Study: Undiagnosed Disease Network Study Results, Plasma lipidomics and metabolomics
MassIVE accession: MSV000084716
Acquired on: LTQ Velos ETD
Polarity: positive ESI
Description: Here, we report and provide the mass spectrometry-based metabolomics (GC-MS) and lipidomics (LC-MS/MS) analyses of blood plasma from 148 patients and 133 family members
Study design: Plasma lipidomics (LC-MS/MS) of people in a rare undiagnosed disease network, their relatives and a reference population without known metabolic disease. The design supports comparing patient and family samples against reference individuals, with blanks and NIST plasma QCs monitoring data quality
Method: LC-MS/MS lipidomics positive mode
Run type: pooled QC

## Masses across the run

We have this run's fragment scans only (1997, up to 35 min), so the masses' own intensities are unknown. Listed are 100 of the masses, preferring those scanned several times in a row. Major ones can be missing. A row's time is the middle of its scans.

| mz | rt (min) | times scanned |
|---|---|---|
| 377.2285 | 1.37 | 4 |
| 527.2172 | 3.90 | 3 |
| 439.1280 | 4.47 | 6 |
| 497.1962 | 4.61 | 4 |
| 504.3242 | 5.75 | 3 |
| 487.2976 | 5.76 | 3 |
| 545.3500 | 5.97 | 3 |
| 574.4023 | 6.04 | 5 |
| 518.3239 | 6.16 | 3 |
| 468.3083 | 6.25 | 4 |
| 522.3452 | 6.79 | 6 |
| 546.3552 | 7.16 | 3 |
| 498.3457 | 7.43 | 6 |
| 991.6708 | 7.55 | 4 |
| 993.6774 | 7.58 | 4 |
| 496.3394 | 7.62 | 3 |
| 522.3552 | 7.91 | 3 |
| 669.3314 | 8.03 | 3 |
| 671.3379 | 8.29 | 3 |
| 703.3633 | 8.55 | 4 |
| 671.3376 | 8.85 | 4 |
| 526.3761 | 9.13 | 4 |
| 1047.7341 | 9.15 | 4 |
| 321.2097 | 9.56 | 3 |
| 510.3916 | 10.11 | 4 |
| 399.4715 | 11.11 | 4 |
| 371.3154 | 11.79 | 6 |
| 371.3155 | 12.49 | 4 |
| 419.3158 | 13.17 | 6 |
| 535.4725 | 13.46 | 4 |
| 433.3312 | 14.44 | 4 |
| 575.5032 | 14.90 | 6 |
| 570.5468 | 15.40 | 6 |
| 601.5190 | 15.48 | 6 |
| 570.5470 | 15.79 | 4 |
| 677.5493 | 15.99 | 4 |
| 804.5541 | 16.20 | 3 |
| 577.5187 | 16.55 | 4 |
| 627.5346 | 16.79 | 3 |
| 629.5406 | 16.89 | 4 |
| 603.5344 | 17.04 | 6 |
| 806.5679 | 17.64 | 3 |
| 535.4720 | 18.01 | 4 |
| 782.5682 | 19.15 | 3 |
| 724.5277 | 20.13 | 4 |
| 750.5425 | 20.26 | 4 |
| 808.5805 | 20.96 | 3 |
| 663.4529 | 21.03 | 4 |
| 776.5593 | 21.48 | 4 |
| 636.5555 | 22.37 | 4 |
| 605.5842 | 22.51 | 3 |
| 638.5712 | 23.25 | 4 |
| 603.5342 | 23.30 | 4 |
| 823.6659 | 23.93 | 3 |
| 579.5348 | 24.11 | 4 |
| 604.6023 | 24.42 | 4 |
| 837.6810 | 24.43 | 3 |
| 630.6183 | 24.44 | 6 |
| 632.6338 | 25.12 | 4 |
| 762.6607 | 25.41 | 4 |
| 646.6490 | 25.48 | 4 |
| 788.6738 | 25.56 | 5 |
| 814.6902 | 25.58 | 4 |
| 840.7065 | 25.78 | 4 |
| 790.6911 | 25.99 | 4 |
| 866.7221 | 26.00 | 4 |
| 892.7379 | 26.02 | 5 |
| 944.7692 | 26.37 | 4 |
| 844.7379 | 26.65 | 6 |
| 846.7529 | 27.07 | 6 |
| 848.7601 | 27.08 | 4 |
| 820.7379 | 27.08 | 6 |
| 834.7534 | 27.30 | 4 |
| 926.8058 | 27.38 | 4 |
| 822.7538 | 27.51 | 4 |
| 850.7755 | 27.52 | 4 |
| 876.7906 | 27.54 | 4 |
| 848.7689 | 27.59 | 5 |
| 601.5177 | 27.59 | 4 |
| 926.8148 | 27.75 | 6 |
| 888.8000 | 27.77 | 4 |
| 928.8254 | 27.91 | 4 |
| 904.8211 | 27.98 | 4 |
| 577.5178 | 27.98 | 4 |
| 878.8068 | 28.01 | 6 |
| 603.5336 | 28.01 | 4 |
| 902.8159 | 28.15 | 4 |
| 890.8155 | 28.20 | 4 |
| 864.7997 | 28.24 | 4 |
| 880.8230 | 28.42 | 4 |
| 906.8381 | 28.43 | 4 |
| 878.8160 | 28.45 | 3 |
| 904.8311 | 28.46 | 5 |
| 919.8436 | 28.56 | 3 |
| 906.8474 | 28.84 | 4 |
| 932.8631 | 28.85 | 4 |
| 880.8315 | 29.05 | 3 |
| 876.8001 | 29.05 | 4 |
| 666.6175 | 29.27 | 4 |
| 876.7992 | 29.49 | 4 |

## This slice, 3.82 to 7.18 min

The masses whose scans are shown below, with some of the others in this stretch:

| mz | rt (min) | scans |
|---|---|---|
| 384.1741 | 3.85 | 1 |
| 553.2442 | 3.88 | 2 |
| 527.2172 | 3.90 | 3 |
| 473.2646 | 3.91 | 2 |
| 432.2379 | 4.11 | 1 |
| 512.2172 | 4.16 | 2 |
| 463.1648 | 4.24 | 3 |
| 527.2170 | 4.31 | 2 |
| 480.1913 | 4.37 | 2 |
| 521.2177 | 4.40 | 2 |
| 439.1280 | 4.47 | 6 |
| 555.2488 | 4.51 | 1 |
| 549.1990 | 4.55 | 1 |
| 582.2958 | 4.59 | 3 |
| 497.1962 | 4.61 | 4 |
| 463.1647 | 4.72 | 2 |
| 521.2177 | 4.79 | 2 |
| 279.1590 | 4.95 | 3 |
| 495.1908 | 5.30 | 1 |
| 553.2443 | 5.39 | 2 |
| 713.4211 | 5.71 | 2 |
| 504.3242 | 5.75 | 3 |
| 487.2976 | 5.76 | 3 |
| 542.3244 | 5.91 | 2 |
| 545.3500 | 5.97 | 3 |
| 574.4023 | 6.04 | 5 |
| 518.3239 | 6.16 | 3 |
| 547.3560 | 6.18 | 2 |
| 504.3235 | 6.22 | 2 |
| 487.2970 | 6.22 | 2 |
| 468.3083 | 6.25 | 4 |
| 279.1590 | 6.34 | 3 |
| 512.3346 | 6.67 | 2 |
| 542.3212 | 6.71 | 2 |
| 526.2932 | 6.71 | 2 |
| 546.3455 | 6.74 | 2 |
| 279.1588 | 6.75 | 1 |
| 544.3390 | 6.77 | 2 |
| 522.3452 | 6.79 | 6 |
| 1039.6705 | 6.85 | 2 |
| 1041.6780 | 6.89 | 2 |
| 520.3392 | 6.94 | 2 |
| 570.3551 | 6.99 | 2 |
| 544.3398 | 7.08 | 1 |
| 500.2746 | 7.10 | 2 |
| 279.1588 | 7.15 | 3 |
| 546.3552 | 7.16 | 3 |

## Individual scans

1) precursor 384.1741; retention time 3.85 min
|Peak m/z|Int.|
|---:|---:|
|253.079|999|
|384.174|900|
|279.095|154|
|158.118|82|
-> [M+H]+ of C21H25N3O2S: Quetiapine, OCCOCCN1CCN(C2=Nc3ccccc3Sc3ccccc32)CC1. Likely class: Benzothiazepines.
Possible structures for C21H25N3O2S [M+H]+ (probability):
0.93 Quetiapine, OCCOCCN1CCN(C2=Nc3ccccc3Sc3ccccc32)CC1
0.07 none of these
Peak formulas, by exact mass:
m/z 384.174 precursor
m/z 279.095 C17H15N2S+
m/z 253.079 C15H13N2S+
m/z 158.118 C8H16NO2+

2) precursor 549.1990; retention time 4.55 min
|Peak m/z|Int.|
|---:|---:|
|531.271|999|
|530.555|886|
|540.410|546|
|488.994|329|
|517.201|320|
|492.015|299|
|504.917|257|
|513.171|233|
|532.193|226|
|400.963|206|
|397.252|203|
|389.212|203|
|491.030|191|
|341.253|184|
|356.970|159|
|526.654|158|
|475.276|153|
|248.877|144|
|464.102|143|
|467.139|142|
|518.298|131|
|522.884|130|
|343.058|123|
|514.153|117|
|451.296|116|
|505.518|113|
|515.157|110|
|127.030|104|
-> Best ion formula, uncertain: C22H40NaO10P2+. This ion alone may not settle the call.

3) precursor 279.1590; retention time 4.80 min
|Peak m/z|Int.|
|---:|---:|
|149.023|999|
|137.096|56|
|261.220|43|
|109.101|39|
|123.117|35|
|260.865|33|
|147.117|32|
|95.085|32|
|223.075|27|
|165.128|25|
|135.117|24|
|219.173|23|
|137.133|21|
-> C16H22O4, [M+H]+: Dibutyl phthalate or an isomer (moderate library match). O(CCCC)C(=O)c1ccccc1C(=O)OCCCC. (Benzene and substituted derivatives).
Peak formulas, by exact mass:
m/z 149.023 C8H5O3+
m/z 147.117 C11H15+
m/z 137.133 C10H17+
m/z 137.096 C9H13O+
m/z 135.117 C10H15+
m/z 123.117 C9H15+
m/z 109.101 C8H13+
m/z 95.085 C7H11+

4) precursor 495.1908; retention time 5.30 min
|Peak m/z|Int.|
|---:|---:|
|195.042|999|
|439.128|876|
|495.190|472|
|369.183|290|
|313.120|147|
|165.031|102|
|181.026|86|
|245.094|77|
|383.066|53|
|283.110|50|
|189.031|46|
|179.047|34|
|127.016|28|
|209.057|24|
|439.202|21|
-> Mass differences fit C4H8 to 439.128. Tentative formulas, best first: C21H37O9P2+ 0.83. Top candidate: [M+H]+ of C21H36O9P2. Under C21H37O9P2+: assigned ions: 439.128 C17H29O9P2+, 383.066 C13H21O9P2+, 369.183 C19H30O5P+, 313.120 C15H22O5P+, 283.110 C14H20O4P+, 245.094 C11H18O4P+, 195.042 C6H12O5P+, 189.031 C7H10O4P+, 181.026 C5H10O5P+, 165.031 C5H10O4P+.

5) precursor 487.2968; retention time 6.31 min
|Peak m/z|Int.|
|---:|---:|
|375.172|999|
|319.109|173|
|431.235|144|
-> [M+H]+ of C29H43O4P; best candidate, uncertain: CC(C)(C)c1cc2c(c(C(C)(C)C)c1)OP(=O)(O)Oc1c(cc(C(C)(C)C)cc1C(C)(C)C)C2. Likely class: Organic phosphoric acids and derivatives.
Possible structures for C29H43O4P [M+H]+ (probability):
0.54 CC(C)(C)c1cc2c(c(C(C)(C)C)c1)OP(=O)(O)Oc1c(cc(C(C)(C)C)cc1C(C)(C)C)C2
0.04 CC(C)(C)c1ccc2c(C(C)(C)C)c1Cc1c(C(C)(C)C)ccc(c1C(C)(C)C)OP(=O)(O)O2
0.04 COP1(=O)Oc2c(cc(C(C)(C)C)cc2C(C)(C)C)-c2cc(C(C)(C)C)cc(C(C)(C)C)c2O1
0.04 CC(C)(C)c1cc2c(c(C(C)(C)C)c1)Cc1c(cc(C(C)(C)C)cc1C(C)(C)C)OP(=O)(O)O2
0.34 none of these
Peak formulas, by exact mass:
m/z 431.235 C25H36O4P+ (C4H8 lost)
m/z 375.172 C21H28O4P+
m/z 319.109 C17H20O4P+

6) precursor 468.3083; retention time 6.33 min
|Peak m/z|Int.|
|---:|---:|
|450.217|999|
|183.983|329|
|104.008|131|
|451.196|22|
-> Best ion formula, uncertain: C22H47NO7P+. A better scan would help confirm this. Some main peaks are unassigned, so the spectrum may be mixed.

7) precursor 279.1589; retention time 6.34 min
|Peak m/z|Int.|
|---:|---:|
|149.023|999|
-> [M+H]+ of C16H22O4; a weak lead is Dibutyl phthalate, CCCCOC(=O)c1ccccc1C(=O)OCCCC or something close to it. Likely class: Benzene and substituted derivatives.
Peak formulas, by exact mass:
m/z 149.023 C8H5O3+

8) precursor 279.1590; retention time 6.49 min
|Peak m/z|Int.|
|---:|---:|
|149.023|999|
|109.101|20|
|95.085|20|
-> [M+H]+ of C16H22O4; a weak lead is Dibutyl phthalate, CCCCOC(=O)c1ccccc1C(=O)OCCCC or something close to it. Likely class: Benzene and substituted derivatives.
Peak formulas, by exact mass:
m/z 149.023 C8H5O3+

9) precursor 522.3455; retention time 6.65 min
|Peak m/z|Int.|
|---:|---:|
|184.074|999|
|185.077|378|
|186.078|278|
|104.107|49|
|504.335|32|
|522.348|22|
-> Best ion formula, uncertain: C26H51NO7P+. The selected precursor is its M+2 isotope peak.

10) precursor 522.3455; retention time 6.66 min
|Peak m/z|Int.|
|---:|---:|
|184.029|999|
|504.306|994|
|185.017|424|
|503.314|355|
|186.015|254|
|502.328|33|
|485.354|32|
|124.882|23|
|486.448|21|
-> Best ion formula, uncertain: C26H51NO7P+. The selected precursor is its M+2 isotope peak.

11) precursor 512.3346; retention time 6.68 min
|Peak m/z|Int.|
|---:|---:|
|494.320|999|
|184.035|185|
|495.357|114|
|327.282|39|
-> Best ion formula, uncertain: C24H51NO8P+. This ion alone may not settle the call.

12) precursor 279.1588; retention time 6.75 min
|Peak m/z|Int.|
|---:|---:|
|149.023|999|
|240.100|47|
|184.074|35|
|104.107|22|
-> [M+H]+ of C16H22O4; a weak lead is Dibutyl phthalate, CCCCOC(=O)c1ccccc1C(=O)OCCCC or something close to it. Likely class: Benzene and substituted derivatives.
Peak formulas, by exact mass:
m/z 149.023 C8H5O3+

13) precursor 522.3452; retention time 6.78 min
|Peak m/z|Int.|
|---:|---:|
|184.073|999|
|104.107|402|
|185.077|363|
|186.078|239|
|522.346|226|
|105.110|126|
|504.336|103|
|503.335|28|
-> Tentatively the lipid LPC 18:2 (C26H50NO7P, [M+H]+). The selected precursor is its M+2 isotope peak.

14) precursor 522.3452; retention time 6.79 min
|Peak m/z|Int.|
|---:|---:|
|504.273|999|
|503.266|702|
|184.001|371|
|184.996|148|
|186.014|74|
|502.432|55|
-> Best ion formula, uncertain: C26H51NO7P+. The selected precursor is its M+2 isotope peak.

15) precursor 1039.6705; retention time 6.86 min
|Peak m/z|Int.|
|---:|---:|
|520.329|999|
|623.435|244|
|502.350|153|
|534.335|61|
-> Best ion formula, uncertain: C52H101N2O14P2+. A better scan would help confirm this. Some main peaks are unassigned, so the spectrum may be mixed.

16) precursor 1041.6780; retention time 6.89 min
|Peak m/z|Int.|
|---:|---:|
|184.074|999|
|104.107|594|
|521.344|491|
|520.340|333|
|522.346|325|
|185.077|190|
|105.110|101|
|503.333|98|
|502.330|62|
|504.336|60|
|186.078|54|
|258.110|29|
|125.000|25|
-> Best ion formula, uncertain: C52H101N2O14P2+. The selected precursor is its M+2 isotope peak.

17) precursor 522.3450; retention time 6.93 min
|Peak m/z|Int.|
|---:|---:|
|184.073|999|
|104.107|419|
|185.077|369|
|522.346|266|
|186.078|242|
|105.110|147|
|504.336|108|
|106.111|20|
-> Tentatively the lipid LPC 18:2 (C26H50NO7P, [M+H]+). The selected precursor is its M+2 isotope peak.

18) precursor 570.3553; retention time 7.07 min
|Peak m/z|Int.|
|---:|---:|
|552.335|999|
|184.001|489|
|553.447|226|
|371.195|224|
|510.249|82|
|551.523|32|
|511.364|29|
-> Best ion formula, uncertain: C30H53NO7P+. A better scan would help confirm this. Some main peaks are unassigned, so the spectrum may be mixed.

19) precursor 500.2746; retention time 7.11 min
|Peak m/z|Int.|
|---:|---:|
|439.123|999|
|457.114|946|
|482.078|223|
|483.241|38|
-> Ion formula C23H44NNaO7P+; adduct and structure open. A better scan would help confirm this. Some main peaks are unassigned, so the spectrum may be mixed.

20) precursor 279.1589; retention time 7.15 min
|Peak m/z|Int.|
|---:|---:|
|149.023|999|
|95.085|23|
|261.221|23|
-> [M+H]+ of C16H22O4; a weak lead is Dibutyl phthalate, CCCCOC(=O)c1ccccc1C(=O)OCCCC or something close to it. Likely class: Benzene and substituted derivatives.
Peak formulas, by exact mass:
m/z 149.023 C8H5O3+

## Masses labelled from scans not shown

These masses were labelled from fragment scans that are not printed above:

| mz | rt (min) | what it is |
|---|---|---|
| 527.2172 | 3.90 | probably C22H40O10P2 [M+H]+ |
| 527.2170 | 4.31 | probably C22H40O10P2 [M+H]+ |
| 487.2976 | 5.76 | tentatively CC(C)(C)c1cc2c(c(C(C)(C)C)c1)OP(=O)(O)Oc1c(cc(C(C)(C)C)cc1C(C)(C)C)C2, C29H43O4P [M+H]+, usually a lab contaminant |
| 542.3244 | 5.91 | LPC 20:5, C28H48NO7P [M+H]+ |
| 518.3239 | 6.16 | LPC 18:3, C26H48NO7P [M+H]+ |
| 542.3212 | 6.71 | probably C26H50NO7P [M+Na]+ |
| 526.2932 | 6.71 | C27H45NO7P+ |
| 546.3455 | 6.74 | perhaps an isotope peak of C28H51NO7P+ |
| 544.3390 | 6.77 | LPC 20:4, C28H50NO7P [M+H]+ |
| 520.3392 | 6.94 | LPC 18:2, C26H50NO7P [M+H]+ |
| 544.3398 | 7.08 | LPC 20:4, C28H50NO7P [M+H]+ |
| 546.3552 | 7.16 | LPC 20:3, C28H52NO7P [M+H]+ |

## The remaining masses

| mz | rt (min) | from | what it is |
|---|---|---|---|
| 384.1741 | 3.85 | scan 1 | Quetiapine, C21H25N3O2S [M+H]+ |
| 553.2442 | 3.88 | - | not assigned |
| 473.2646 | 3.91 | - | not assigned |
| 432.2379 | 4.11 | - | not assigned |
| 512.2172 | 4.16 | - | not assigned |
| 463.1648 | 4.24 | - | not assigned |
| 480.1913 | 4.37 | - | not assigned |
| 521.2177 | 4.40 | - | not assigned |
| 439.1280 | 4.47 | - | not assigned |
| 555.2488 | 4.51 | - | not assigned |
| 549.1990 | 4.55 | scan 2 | tentatively C22H40NaO10P2+ |
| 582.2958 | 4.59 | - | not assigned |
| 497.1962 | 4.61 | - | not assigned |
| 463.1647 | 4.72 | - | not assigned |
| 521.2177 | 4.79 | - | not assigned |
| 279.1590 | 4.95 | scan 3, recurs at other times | tentatively Dibutyl phthalate or an isomer, C16H22O4 [M+H]+, usually a lab contaminant (perhaps background, or a peak's tail) |
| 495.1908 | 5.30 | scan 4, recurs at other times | not assigned (perhaps background, or a peak's tail) |
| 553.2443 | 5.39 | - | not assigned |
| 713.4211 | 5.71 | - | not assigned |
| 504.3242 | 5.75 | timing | probably [M+NH4]+ of the molecule that gives 487.2976 (C29H43O4P), usually a lab contaminant |
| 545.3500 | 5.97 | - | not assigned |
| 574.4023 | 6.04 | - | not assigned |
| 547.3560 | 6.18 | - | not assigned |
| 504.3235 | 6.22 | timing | probably [M+NH4]+ of the molecule that gives 487.2970 (C29H43O4P), usually a lab contaminant |
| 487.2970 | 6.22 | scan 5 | tentatively CC(C)(C)c1cc2c(c(C(C)(C)C)c1)OP(=O)(O)Oc1c(cc(C(C)(C)C)cc1C(C)(C)C)C2, C29H43O4P [M+H]+, usually a lab contaminant |
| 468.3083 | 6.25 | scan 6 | tentatively C22H47NO7P+ (the spectrum may be mixed) |
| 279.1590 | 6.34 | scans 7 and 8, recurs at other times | tentatively Dibutyl phthalate or an isomer, C16H22O4 [M+H]+, usually a lab contaminant (perhaps background, or a peak's tail) |
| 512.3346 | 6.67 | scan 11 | tentatively C24H51NO8P+ |
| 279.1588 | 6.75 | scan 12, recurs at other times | tentatively Dibutyl phthalate or an isomer, C16H22O4 [M+H]+, usually a lab contaminant (perhaps background, or a peak's tail) |
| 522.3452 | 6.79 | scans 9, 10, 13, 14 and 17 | perhaps an isotope peak of C26H51NO7P+ |
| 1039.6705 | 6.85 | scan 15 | tentatively C52H101N2O14P2+ (the spectrum may be mixed) |
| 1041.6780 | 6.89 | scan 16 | perhaps an isotope peak of C52H101N2O14P2+ |
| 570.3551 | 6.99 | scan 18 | tentatively C30H53NO7P+ (the spectrum may be mixed) |
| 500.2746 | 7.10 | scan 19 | probably C23H44NNaO7P+ (the spectrum may be mixed) |
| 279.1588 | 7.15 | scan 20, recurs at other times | tentatively Dibutyl phthalate or an isomer, C16H22O4 [M+H]+, usually a lab contaminant (perhaps background, or a peak's tail) |

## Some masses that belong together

- At 5.76 min, 2 masses probably come from one molecule, tentatively CC(C)(C)c1cc2c(c(C(C)(C)C)c1)OP(=O)(O)Oc1c(cc(C(C)(C)C)cc1C(C)(C)C)C2 (C29H43O4P), usually a lab contaminant: 487.2976 [M+H]+ and 504.3242 [M+NH4]+.
- At 6.22 min, 2 masses probably come from one molecule, tentatively CC(C)(C)c1cc2c(c(C(C)(C)C)c1)OP(=O)(O)Oc1c(cc(C(C)(C)C)cc1C(C)(C)C)C2 (C29H43O4P), usually a lab contaminant: 487.2970 [M+H]+ and 504.3235 [M+NH4]+.